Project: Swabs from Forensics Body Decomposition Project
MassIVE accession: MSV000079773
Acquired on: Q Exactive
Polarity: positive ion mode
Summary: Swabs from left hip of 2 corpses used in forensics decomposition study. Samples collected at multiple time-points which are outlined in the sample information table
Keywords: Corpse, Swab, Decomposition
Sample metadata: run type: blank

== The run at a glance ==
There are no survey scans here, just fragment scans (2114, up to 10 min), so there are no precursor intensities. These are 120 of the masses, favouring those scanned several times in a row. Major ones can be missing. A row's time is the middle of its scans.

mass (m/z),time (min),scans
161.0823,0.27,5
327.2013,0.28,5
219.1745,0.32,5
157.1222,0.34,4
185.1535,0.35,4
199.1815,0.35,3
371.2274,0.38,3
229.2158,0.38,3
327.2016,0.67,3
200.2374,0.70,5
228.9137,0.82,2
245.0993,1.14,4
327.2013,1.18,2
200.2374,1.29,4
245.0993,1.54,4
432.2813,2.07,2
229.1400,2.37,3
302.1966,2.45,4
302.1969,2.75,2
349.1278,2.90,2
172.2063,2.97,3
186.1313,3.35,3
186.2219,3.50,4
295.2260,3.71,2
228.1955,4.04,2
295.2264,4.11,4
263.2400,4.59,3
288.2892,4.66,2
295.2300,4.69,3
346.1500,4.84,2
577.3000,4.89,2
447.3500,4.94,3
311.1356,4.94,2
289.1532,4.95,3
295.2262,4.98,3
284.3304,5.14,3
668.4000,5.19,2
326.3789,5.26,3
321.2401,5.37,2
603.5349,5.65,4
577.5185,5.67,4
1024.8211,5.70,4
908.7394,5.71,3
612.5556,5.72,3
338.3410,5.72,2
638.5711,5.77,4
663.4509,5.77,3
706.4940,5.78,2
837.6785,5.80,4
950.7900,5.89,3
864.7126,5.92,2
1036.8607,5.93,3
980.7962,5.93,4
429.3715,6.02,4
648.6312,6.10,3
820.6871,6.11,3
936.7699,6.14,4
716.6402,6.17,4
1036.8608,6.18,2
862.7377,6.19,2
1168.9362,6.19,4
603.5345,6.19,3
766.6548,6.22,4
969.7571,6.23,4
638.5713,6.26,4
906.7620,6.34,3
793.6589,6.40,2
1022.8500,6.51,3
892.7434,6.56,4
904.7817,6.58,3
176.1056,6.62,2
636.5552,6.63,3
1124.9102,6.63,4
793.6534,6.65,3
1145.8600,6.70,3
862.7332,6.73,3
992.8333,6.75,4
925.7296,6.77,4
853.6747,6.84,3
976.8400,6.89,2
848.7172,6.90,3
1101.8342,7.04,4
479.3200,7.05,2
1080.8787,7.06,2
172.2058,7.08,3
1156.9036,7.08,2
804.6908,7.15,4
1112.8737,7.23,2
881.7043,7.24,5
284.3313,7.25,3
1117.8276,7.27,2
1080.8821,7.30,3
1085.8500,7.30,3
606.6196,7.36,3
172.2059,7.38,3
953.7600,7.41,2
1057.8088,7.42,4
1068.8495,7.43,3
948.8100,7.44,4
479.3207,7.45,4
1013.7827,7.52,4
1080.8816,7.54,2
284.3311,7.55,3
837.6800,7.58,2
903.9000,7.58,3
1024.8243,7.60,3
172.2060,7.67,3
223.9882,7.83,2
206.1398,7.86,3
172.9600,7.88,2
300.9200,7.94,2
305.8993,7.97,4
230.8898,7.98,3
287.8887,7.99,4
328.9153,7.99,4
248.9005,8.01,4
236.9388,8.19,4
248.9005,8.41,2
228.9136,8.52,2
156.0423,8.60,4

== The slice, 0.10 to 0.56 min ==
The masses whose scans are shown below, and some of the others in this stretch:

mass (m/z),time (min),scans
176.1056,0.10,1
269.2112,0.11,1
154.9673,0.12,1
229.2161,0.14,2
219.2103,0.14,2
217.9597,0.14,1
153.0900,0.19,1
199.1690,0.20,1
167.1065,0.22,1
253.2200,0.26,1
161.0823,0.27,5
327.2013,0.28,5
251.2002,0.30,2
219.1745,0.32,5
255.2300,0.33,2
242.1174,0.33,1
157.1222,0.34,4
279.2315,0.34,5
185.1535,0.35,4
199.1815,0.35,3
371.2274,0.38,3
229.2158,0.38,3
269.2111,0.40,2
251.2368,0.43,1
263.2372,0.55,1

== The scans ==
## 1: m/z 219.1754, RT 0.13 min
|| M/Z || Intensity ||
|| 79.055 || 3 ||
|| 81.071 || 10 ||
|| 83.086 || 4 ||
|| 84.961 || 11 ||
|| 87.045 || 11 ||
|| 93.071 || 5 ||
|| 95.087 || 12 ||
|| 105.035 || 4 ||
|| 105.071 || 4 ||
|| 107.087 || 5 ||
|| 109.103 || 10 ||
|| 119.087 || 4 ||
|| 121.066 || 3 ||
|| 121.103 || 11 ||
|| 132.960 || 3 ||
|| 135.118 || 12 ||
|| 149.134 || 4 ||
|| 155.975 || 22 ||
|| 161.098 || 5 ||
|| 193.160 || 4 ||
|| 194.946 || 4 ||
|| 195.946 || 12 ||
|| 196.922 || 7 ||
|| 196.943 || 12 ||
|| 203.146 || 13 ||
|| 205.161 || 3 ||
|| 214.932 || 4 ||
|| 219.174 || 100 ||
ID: Best ion formula, uncertain: C15H23O+.

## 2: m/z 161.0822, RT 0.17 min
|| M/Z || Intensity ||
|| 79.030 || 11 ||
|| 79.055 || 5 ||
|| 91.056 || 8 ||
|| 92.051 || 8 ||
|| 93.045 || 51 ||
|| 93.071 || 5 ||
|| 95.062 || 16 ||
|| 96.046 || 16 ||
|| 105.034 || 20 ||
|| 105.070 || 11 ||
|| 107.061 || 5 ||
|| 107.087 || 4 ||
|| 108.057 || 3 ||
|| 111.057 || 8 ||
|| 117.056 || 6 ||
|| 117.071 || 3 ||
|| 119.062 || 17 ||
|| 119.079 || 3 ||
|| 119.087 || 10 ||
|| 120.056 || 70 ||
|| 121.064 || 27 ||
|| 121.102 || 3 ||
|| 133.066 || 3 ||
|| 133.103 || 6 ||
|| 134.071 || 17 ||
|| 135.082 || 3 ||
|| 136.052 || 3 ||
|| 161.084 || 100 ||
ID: The ion is C8H9N4+. Estimated probability 0.97.
Assigned peaks:
- 79.030 C4H3N2+ loss of C4H6N2
- 79.055 C6H7+ loss of C2H2N4
- 92.051 C6H6N+ loss of C2H3N3
- 93.045 C5H5N2+ loss of C3H4N2
- 95.062 C5H7N2+ loss of C3H2N2
- 107.061 C6H7N2+ loss of C2H2N2
- 108.057 C5H6N3+ loss of C3H3N
- 119.062 C7H7N2+ loss of CH2N2
- 120.056 C6H6N3+ loss of C2H3N
- 134.071 C7H8N3+ loss of HCN
- 161.084 precursor

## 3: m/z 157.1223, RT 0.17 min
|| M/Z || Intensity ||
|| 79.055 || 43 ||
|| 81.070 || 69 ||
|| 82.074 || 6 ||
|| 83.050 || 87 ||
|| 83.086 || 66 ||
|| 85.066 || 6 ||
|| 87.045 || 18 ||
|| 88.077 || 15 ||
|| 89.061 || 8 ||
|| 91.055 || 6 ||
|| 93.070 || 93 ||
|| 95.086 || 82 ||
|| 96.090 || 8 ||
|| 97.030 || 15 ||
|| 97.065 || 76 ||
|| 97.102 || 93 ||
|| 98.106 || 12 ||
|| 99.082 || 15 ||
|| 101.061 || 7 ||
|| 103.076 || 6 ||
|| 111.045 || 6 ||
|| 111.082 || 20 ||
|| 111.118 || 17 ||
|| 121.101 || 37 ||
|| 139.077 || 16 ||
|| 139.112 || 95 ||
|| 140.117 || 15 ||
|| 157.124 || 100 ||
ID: Mass differences fit H2O to 139.112, 2 H2O to 121.101, C2H6O to 111.082, C2H4O2 to 97.102. By mass alone: 111.118 C8H15+, 111.082 C7H11O+, 103.076 C5H11O2+, 101.061 C5H9O2+, 99.082 C6H11O+, 97.102 C7H13+, 95.086 C7H11+, 89.061 C4H9O2+, 88.077 C4H10NO+, 87.045 C4H7O2+, 85.066 C5H9O+, 83.086 C6H11+, 81.070 C6H9+. No confident formula. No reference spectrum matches.

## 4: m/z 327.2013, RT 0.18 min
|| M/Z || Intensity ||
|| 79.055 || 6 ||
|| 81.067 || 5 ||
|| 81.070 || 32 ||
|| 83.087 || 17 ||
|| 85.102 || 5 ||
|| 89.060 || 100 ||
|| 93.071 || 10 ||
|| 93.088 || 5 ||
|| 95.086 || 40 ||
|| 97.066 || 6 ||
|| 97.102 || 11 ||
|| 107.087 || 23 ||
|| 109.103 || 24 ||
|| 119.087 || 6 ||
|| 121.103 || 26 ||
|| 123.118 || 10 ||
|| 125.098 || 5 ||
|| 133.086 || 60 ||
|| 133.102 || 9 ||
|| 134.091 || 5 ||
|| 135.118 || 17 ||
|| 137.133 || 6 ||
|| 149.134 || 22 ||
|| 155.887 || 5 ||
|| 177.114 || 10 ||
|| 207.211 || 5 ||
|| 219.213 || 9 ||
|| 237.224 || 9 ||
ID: Likely heptaethylene glycol, OCCOCCOCCOCCOCCOCCOCCO (C14H30O8, [M+H]+). Estimated probability 0.80.
Assigned peaks:
- 79.055 C6H7+
- 81.070 C6H9+
- 83.087 C6H11+
- 85.102 C6H13+
- 89.060 C4H9O2+ (*CCOCCO)
- 93.071 C7H9+
- 95.086 C7H11+
- 97.066 C6H9O+
- 97.102 C7H13+
- 107.087 C8H11+
- 109.103 C8H13+
- 119.087 C9H11+
- 121.103 C9H13+
- 123.118 C9H15+
- 125.098 C8H13O+
- 133.086 C6H13O3+ (*CCOCCOCCO)
- 133.102 C10H13+
- 135.118 C10H15+
- 137.133 C10H17+
- 149.134 C11H17+
- 177.114 C8H17O4+ (*CCOCCOCCOCCO)
Possible structures for C14H30O8 [M+H]+ (probability):
- 0.80 heptaethylene glycol, OCCOCCOCCOCCOCCOCCOCCO
- 0.20 other

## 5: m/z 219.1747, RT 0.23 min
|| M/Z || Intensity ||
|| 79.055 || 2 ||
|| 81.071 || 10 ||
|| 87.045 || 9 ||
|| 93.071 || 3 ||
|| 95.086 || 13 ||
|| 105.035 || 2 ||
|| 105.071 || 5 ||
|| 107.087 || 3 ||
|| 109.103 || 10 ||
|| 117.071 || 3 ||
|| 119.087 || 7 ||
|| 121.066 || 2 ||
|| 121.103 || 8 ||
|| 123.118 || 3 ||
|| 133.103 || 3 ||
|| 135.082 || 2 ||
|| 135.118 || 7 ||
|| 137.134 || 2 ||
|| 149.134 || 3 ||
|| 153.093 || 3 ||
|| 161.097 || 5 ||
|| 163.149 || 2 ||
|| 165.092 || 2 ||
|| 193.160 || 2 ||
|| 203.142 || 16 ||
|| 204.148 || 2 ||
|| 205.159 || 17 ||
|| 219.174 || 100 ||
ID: The ion is C15H23O+. Estimated probability 0.91.
Assigned peaks:
- 79.055 C6H7+
- 81.071 C6H9+
- 93.071 C7H9+
- 95.086 C7H11+
- 105.035 C7H5O+
- 105.071 C8H9+
- 107.087 C8H11+
- 109.103 C8H13+
- 117.071 C9H9+
- 119.087 C9H11+
- 121.066 C8H9O+ loss of C7H14
- 121.103 C9H13+ loss of C6H10O
- 123.118 C9H15+ loss of C6H8O
- 133.103 C10H13+ loss of C5H10O
- 135.082 C9H11O+ loss of C6H12
- 135.118 C10H15+ loss of C5H8O
- 137.134 C10H17+ loss of C5H6O
- 149.134 C11H17+ loss of C4H6O
- 161.097 C11H13O+ loss of C4H10
- 163.149 C12H19+ loss of C3H4O
- 193.160 C13H21O+ loss of C2H2
- 203.142 C14H19O+ loss of CH4
- 205.159 C14H21O+ loss of CH2
- 219.174 precursor

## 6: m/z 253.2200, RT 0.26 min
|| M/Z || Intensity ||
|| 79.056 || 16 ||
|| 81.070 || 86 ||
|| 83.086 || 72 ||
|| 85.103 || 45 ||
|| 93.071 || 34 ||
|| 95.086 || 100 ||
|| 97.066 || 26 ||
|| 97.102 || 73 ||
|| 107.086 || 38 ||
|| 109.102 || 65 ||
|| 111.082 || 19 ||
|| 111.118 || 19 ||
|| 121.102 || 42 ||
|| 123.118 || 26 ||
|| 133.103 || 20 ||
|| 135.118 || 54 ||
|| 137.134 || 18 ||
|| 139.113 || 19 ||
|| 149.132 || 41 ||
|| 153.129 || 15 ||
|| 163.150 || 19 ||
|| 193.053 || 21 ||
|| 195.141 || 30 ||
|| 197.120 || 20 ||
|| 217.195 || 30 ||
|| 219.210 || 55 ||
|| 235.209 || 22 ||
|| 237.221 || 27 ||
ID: No confident formula. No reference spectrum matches.

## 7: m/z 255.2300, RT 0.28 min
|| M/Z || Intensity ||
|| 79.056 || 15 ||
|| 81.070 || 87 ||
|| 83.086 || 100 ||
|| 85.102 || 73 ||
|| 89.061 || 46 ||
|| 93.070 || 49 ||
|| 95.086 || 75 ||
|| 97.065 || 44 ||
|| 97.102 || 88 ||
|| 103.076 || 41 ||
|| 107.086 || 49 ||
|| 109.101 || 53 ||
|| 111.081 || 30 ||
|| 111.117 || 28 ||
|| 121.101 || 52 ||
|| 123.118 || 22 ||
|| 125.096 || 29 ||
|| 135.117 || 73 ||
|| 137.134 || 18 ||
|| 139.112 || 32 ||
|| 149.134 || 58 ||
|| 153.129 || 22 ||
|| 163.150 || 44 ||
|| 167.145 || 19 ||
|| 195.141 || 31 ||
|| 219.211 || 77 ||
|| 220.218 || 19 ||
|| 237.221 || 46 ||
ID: The ion is C16H31O2+. Estimated probability 1.00. Likely class: Fatty Acyls.
Assigned peaks:
- 79.056 C6H7+
- 81.070 C6H9+
- 83.086 C6H11+
- 85.102 C6H13+
- 93.070 C7H9+
- 95.086 C7H11+
- 97.065 C6H9O+
- 97.102 C7H13+
- 103.076 C5H11O2+
- 107.086 C8H11+
- 109.101 C8H13+
- 111.081 C7H11O+
- 111.117 C8H15+
- 121.101 C9H13+
- 123.118 C9H15+
- 125.096 C8H13O+
- 135.117 C10H15+
- 139.112 C9H15O+
- 153.129 C10H17O+
- 167.145 C11H19O+ loss of C5H12O
- 219.211 C16H27+ loss of 2 H2O
- 237.221 C16H29O+ loss of H2O

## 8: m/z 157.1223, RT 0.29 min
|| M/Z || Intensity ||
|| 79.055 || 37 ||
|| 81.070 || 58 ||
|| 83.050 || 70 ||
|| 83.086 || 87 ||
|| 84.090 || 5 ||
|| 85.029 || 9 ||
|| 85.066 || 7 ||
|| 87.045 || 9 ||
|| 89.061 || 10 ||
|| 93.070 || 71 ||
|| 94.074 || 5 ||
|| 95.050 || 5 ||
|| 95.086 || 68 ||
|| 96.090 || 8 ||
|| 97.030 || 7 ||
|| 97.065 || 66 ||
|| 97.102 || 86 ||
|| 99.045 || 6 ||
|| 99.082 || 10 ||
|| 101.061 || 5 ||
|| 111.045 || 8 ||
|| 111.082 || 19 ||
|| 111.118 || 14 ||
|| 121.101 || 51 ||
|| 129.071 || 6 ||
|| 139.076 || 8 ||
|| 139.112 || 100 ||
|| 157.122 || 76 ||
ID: C9H17O2+; most likely C9H16O2 as [M+H]+. No structure assigned. Estimated probability 0.94.
Assigned peaks:
- 79.055 C6H7+
- 81.070 C6H9+ loss of C3H8O2
- 83.050 C5H7O+ loss of C4H10O
- 83.086 C6H11+ loss of C3H6O2
- 85.029 C4H5O2+ loss of C5H12
- 85.066 C5H9O+ loss of C4H8O
- 87.045 C4H7O2+ loss of C5H10
- 93.070 C7H9+
- 95.050 C6H7O+
- 95.086 C7H11+ loss of C2H6O2
- 97.065 C6H9O+ loss of C3H8O
- 97.102 C7H13+ loss of C2H4O2
- 99.045 C5H7O2+ loss of C4H10
- 99.082 C6H11O+ loss of C3H6O
- 101.061 C5H9O2+ loss of C4H8
- 111.082 C7H11O+ loss of C2H6O
- 111.118 C8H15+ loss of CH2O2
- 121.101 C9H13+ loss of 2 H2O
- 139.112 C9H15O+ loss of H2O
- 157.122 precursor
Possible structures for C9H16O2 [M+H]+ (probability):
- 0.22 Delta-nonalactone, CCCCC1CCCC(=O)O1
- 0.05 -Nonanolactone, CCCCCC1CCC(=O)O1
- 0.04 4-Hydroxynonenal, CCCCCC(O)C=CC=O
- 0.69 other

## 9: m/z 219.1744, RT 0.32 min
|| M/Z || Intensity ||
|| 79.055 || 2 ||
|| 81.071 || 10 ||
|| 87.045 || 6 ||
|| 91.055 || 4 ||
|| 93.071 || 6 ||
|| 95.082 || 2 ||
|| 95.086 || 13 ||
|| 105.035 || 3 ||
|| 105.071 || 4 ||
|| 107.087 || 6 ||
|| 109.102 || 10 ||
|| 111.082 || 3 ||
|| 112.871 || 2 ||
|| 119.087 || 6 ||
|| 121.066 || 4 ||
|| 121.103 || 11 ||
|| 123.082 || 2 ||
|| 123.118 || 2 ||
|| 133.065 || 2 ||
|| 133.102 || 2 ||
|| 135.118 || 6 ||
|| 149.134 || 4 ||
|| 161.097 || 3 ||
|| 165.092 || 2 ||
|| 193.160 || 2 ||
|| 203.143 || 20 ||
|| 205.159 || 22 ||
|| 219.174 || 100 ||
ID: The ion is C15H23O+. Estimated probability 0.91.
Assigned peaks:
- 79.055 C6H7+
- 81.071 C6H9+
- 91.055 C7H7+
- 93.071 C7H9+
- 95.086 C7H11+
- 105.035 C7H5O+
- 105.071 C8H9+
- 107.087 C8H11+
- 109.102 C8H13+
- 111.082 C7H11O+
- 119.087 C9H11+
- 121.066 C8H9O+ loss of C7H14
- 121.103 C9H13+ loss of C6H10O
- 123.082 C8H11O+ loss of C7H12
- 123.118 C9H15+ loss of C6H8O
- 133.065 C9H9O+ loss of C6H14
- 133.102 C10H13+ loss of C5H10O
- 135.118 C10H15+ loss of C5H8O
- 149.134 C11H17+ loss of C4H6O
- 161.097 C11H13O+ loss of C4H10
- 193.160 C13H21O+ loss of C2H2
- 203.143 C14H19O+ loss of CH4
- 205.159 C14H21O+ loss of CH2
- 219.174 precursor

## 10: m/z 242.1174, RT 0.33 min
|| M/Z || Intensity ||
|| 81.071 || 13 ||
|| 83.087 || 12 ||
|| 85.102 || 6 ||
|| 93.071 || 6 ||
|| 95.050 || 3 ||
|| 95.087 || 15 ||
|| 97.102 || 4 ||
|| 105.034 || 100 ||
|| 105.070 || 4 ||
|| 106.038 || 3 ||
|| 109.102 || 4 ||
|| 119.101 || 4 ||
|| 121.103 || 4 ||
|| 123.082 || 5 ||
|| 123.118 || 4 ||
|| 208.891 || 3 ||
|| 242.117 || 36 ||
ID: Best ion formula, uncertain: C15H16NO2+. Estimated probability 0.59.
Assigned peaks:
- 81.071 C6H9+
- 83.087 C6H11+
- 93.071 C7H9+
- 95.087 C7H11+
- 105.034 C7H5O+
- 123.082 C8H11O+
- 242.117 precursor

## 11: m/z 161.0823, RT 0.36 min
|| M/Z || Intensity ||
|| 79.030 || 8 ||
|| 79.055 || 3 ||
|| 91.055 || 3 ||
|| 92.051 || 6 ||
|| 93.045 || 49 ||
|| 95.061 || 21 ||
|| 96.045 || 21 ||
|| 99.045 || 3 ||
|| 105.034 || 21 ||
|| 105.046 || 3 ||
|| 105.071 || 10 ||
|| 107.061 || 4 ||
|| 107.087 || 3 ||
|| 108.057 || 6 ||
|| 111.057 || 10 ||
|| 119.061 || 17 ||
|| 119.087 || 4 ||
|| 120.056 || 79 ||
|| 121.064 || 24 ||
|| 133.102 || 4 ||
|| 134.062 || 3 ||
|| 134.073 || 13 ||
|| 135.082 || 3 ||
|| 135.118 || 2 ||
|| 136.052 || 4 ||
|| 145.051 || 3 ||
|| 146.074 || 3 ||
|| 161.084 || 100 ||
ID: The ion is C8H9N4+. Estimated probability 1.00.
Assigned peaks:
- 79.030 C4H3N2+ loss of C4H6N2
- 92.051 C6H6N+ loss of C2H3N3
- 93.045 C5H5N2+ loss of C3H4N2
- 95.061 C5H7N2+ loss of C3H2N2
- 107.061 C6H7N2+ loss of C2H2N2
- 108.057 C5H6N3+ loss of C3H3N
- 119.061 C7H7N2+ loss of CH2N2
- 120.056 C6H6N3+ loss of C2H3N
- 134.073 C7H8N3+ loss of HCN
- 161.084 precursor

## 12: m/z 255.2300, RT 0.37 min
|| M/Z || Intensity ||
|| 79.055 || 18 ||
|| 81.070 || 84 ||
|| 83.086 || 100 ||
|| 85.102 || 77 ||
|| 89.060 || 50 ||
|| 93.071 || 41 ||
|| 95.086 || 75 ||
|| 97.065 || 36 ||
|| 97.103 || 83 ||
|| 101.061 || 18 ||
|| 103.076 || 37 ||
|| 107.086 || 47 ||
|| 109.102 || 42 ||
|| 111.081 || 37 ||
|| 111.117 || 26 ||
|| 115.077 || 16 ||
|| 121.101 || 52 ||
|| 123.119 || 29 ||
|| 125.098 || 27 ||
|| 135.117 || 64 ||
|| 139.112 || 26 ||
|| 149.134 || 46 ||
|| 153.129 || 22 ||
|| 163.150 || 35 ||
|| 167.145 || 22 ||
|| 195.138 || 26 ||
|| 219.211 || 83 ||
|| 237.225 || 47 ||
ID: The ion is C16H31O2+. Estimated probability 1.00.
Assigned peaks:
- 79.055 C6H7+
- 81.070 C6H9+
- 83.086 C6H11+
- 85.102 C6H13+
- 93.071 C7H9+
- 95.086 C7H11+
- 97.065 C6H9O+
- 97.103 C7H13+
- 101.061 C5H9O2+
- 103.076 C5H11O2+
- 107.086 C8H11+
- 109.102 C8H13+
- 111.081 C7H11O+
- 111.117 C8H15+
- 115.077 C6H11O2+
- 121.101 C9H13+
- 123.119 C9H15+
- 125.098 C8H13O+
- 135.117 C10H15+
- 139.112 C9H15O+
- 153.129 C10H17O+
- 219.211 C16H27+ loss of 2 H2O

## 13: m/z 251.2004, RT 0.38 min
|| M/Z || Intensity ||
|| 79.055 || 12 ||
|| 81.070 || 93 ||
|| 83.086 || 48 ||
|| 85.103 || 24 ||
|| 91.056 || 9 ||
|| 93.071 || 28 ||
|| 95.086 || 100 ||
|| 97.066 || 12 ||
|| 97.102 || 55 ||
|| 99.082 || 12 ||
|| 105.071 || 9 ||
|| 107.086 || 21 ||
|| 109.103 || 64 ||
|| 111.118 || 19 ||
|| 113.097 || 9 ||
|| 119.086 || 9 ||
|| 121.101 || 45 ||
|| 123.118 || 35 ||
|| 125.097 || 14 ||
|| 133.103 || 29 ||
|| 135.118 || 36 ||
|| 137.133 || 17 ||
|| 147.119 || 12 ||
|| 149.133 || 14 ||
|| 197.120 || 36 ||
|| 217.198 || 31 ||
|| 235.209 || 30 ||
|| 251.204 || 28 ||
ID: The ion is C16H27O2+. Estimated probability 1.00.
Assigned peaks:
- 79.055 C6H7+
- 81.070 C6H9+
- 83.086 C6H11+
- 85.103 C6H13+
- 91.056 C7H7+
- 93.071 C7H9+
- 95.086 C7H11+
- 97.066 C6H9O+
- 97.102 C7H13+
- 99.082 C6H11O+
- 105.071 C8H9+
- 107.086 C8H11+
- 109.103 C8H13+
- 111.118 C8H15+
- 113.097 C7H13O+
- 119.086 C9H11+
- 121.101 C9H13+
- 123.118 C9H15+
- 125.097 C8H13O+
- 135.118 C10H15+
- 137.133 C10H17+
- 149.133 C11H17+
- 251.204 precursor

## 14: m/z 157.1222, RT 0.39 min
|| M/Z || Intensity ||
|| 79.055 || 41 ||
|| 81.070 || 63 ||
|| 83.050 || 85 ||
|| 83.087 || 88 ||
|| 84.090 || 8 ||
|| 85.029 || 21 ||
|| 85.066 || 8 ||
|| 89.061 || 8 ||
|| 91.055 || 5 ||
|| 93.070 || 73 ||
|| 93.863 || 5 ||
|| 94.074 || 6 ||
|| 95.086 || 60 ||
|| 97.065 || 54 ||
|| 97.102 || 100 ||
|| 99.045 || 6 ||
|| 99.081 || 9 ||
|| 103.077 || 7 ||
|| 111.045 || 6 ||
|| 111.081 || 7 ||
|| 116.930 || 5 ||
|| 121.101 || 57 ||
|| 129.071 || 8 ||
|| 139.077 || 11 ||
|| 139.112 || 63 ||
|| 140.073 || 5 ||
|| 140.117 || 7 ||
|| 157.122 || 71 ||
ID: C9H17O2+; most likely C9H16O2 as [M+H]+. No structure assigned. Estimated probability 0.94.
Assigned peaks:
- 79.055 C6H7+
- 81.070 C6H9+ loss of C3H8O2
- 83.050 C5H7O+ loss of C4H10O
- 83.087 C6H11+ loss of C3H6O2
- 85.029 C4H5O2+ loss of C5H12
- 85.066 C5H9O+ loss of C4H8O
- 91.055 C7H7+
- 93.070 C7H9+
- 95.086 C7H11+ loss of C2H6O2
- 97.065 C6H9O+ loss of C3H8O
- 97.102 C7H13+ loss of C2H4O2
- 99.045 C5H7O2+ loss of C4H10
- 99.081 C6H11O+ loss of C3H6O
- 103.077 C5H11O2+ loss of C4H6
- 111.081 C7H11O+ loss of C2H6O
- 121.101 C9H13+ loss of 2 H2O
- 139.112 C9H15O+ loss of H2O
- 157.122 precursor
Possible structures for C9H16O2 [M+H]+ (probability):
- 0.22 Delta-nonalactone, CCCCC1CCCC(=O)O1
- 0.05 -Nonanolactone, CCCCCC1CCC(=O)O1
- 0.04 4-Hydroxynonenal, CCCCCC(O)C=CC=O
- 0.69 other

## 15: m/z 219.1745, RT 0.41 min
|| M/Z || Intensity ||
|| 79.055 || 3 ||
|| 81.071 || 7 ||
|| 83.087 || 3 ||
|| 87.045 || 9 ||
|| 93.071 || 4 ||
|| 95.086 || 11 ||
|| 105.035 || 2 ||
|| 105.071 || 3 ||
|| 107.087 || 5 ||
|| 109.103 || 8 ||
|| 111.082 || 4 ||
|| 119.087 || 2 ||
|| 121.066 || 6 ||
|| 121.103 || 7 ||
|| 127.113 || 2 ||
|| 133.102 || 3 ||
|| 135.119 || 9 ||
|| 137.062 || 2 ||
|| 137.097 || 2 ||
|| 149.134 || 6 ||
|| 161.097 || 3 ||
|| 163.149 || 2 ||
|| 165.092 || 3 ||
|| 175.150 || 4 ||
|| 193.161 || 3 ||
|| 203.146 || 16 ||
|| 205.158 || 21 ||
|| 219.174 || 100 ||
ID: The ion is C15H23O+. Estimated probability 0.91.
Assigned peaks:
- 79.055 C6H7+
- 81.071 C6H9+
- 83.087 C6H11+
- 93.071 C7H9+
- 95.086 C7H11+
- 105.035 C7H5O+
- 105.071 C8H9+
- 107.087 C8H11+
- 109.103 C8H13+
- 111.082 C7H11O+
- 119.087 C9H11+
- 121.066 C8H9O+ loss of C7H14
- 121.103 C9H13+ loss of C6H10O
- 127.113 C8H15O+ loss of C7H8
- 133.102 C10H13+ loss of C5H10O
- 137.097 C9H13O+ loss of C6H10
- 149.134 C11H17+ loss of C4H6O
- 161.097 C11H13O+ loss of C4H10
- 163.149 C12H19+ loss of C3H4O
- 175.150 C13H19+ loss of C2H4O
- 205.158 C14H21O+ loss of CH2
- 219.174 precursor

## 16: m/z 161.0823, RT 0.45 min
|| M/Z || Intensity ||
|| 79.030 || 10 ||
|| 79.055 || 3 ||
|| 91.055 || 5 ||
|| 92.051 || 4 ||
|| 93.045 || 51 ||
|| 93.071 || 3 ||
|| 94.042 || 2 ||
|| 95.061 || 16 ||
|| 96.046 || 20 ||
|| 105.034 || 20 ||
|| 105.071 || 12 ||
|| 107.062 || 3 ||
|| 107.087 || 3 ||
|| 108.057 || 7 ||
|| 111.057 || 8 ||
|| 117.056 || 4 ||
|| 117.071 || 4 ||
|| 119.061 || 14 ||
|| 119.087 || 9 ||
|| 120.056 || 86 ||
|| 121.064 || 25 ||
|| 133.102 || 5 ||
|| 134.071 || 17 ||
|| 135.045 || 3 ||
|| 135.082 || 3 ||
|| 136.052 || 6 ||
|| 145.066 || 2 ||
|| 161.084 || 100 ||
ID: The ion is C8H9N4+. Estimated probability 0.97.
Assigned peaks:
- 79.030 C4H3N2+ loss of C4H6N2
- 92.051 C6H6N+ loss of C2H3N3
- 93.045 C5H5N2+ loss of C3H4N2
- 95.061 C5H7N2+ loss of C3H2N2
- 108.057 C5H6N3+ loss of C3H3N
- 119.061 C7H7N2+ loss of CH2N2
- 120.056 C6H6N3+ loss of C2H3N
- 134.071 C7H8N3+ loss of HCN
- 161.084 precursor

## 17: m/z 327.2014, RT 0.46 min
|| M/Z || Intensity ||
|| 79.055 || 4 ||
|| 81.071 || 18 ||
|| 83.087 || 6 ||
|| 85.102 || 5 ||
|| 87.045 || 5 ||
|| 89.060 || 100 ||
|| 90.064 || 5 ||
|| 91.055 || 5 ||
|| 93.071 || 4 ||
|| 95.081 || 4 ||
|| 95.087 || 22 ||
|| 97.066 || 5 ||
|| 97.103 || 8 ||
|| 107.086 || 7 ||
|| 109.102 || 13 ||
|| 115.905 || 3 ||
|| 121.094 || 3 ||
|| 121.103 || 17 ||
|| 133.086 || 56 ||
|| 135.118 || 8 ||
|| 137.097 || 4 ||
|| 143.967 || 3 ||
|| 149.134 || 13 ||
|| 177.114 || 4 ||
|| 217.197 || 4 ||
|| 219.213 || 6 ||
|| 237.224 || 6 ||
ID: Likely heptaethylene glycol, OCCOCCOCCOCCOCCOCCOCCO (C14H30O8, [M+H]+). Estimated probability 0.81.
Assigned peaks:
- 81.071 C6H9+
- 83.087 C6H11+
- 85.102 C6H13+
- 87.045 C4H7O2+
- 89.060 C4H9O2+ (*CCOCCO)
- 91.055 C7H7+
- 93.071 C7H9+
- 95.087 C7H11+
- 97.066 C6H9O+
- 97.103 C7H13+
- 107.086 C8H11+
- 109.102 C8H13+
- 121.103 C9H13+
- 133.086 C6H13O3+ (*CCOCCOCCO)
- 135.118 C10H15+
- 149.134 C11H17+
Possible structures for C14H30O8 [M+H]+ (probability):
- 0.81 heptaethylene glycol, OCCOCCOCCOCCOCCOCCOCCO
- 0.19 other

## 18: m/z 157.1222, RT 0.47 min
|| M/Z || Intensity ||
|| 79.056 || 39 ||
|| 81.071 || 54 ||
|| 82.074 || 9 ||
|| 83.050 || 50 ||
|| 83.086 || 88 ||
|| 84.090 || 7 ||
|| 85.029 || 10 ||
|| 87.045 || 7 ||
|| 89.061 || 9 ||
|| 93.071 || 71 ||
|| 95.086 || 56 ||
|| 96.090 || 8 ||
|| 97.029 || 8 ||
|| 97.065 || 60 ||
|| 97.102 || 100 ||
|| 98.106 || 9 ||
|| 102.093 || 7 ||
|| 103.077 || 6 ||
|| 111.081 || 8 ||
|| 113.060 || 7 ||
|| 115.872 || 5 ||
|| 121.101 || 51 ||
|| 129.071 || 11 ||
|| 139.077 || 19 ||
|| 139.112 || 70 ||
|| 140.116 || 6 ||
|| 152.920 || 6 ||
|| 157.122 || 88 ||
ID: C9H17O2+; most likely C9H16O2 as [M+H]+. No structure assigned. Estimated probability 0.93.
Assigned peaks:
- 79.056 C6H7+
- 81.071 C6H9+ loss of C3H8O2
- 83.050 C5H7O+ loss of C4H10O
- 83.086 C6H11+ loss of C3H6O2
- 85.029 C4H5O2+ loss of C5H12
- 87.045 C4H7O2+ loss of C5H10
- 93.071 C7H9+
- 95.086 C7H11+ loss of C2H6O2
- 97.065 C6H9O+ loss of C3H8O
- 97.102 C7H13+ loss of C2H4O2
- 103.077 C5H11O2+ loss of C4H6
- 111.081 C7H11O+ loss of C2H6O
- 113.060 C6H9O2+ loss of C3H8
- 121.101 C9H13+ loss of 2 H2O
- 139.112 C9H15O+ loss of H2O
- 157.122 precursor
Possible structures for C9H16O2 [M+H]+ (probability):
- 0.22 Delta-nonalactone, CCCCC1CCCC(=O)O1
- 0.05 -Nonanolactone, CCCCCC1CCC(=O)O1
- 0.04 4-Hydroxynonenal, CCCCCC(O)C=CC=O
- 0.69 other

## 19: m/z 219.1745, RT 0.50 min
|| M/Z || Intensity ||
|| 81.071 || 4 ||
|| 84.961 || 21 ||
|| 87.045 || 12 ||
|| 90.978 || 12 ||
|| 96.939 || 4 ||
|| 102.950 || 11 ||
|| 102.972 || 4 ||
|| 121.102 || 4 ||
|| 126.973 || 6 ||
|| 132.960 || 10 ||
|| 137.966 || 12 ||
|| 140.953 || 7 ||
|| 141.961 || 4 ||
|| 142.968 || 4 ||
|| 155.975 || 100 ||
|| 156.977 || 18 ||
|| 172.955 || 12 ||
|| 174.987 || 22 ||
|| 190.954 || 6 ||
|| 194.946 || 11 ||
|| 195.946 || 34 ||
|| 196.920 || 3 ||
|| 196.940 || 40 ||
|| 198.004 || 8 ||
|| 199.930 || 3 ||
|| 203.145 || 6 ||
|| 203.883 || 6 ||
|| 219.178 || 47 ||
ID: Best ion formula, uncertain: C15H23O+. A better scan would help confirm this. Some main peaks are unassigned, so the spectrum may be mixed.

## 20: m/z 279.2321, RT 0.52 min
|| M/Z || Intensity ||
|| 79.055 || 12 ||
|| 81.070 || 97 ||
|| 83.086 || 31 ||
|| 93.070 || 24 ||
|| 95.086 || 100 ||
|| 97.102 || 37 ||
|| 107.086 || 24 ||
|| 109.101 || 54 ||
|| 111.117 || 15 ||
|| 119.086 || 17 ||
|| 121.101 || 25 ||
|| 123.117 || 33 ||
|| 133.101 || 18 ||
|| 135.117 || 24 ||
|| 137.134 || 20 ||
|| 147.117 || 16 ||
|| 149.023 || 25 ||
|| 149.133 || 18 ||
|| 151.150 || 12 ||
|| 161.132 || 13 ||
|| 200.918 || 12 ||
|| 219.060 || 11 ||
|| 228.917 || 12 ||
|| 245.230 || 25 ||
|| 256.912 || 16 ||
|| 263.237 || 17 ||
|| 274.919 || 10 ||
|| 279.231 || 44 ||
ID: The ion is C18H31O2+. Estimated probability 1.00.
Assigned peaks:
- 79.055 C6H7+
- 81.070 C6H9+
- 83.086 C6H11+
- 93.070 C7H9+
- 95.086 C7H11+
- 97.102 C7H13+
- 107.086 C8H11+
- 109.101 C8H13+
- 111.117 C8H15+
- 119.086 C9H11+
- 121.101 C9H13+
- 123.117 C9H15+
- 133.101 C10H13+
- 135.117 C10H15+
- 137.134 C10H17+
- 147.117 C11H15+
- 149.133 C11H17+
- 161.132 C12H17+
- 279.231 precursor

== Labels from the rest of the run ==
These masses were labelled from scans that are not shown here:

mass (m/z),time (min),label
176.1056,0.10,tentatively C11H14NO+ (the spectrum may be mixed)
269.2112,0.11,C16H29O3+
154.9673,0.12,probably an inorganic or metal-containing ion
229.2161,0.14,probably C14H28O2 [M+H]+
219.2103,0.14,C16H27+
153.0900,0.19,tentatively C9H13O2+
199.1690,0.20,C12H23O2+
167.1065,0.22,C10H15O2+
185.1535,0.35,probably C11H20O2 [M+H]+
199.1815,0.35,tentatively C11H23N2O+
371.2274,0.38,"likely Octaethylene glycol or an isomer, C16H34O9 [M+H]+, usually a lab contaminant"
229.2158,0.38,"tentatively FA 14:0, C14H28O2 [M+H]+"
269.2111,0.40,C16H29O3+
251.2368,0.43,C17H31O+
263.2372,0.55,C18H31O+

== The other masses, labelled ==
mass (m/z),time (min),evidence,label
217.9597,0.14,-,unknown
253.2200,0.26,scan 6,unknown
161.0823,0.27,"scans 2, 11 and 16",C8H9N4+
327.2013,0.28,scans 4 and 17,"likely heptaethylene glycol, C14H30O8 [M+H]+, usually a lab contaminant"
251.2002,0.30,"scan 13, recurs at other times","C16H27O2+ (perhaps background, or a peak's tail)"
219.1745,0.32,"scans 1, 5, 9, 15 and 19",tentatively C15H23O+
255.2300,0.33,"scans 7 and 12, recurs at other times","C16H31O2+ (perhaps background, or a peak's tail)"
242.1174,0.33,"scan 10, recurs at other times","tentatively C15H16NO2+ (perhaps background, or a peak's tail)"
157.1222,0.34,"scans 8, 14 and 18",probably C9H16O2 [M+H]+
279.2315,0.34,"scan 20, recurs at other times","C18H31O2+ (perhaps background, or a peak's tail)"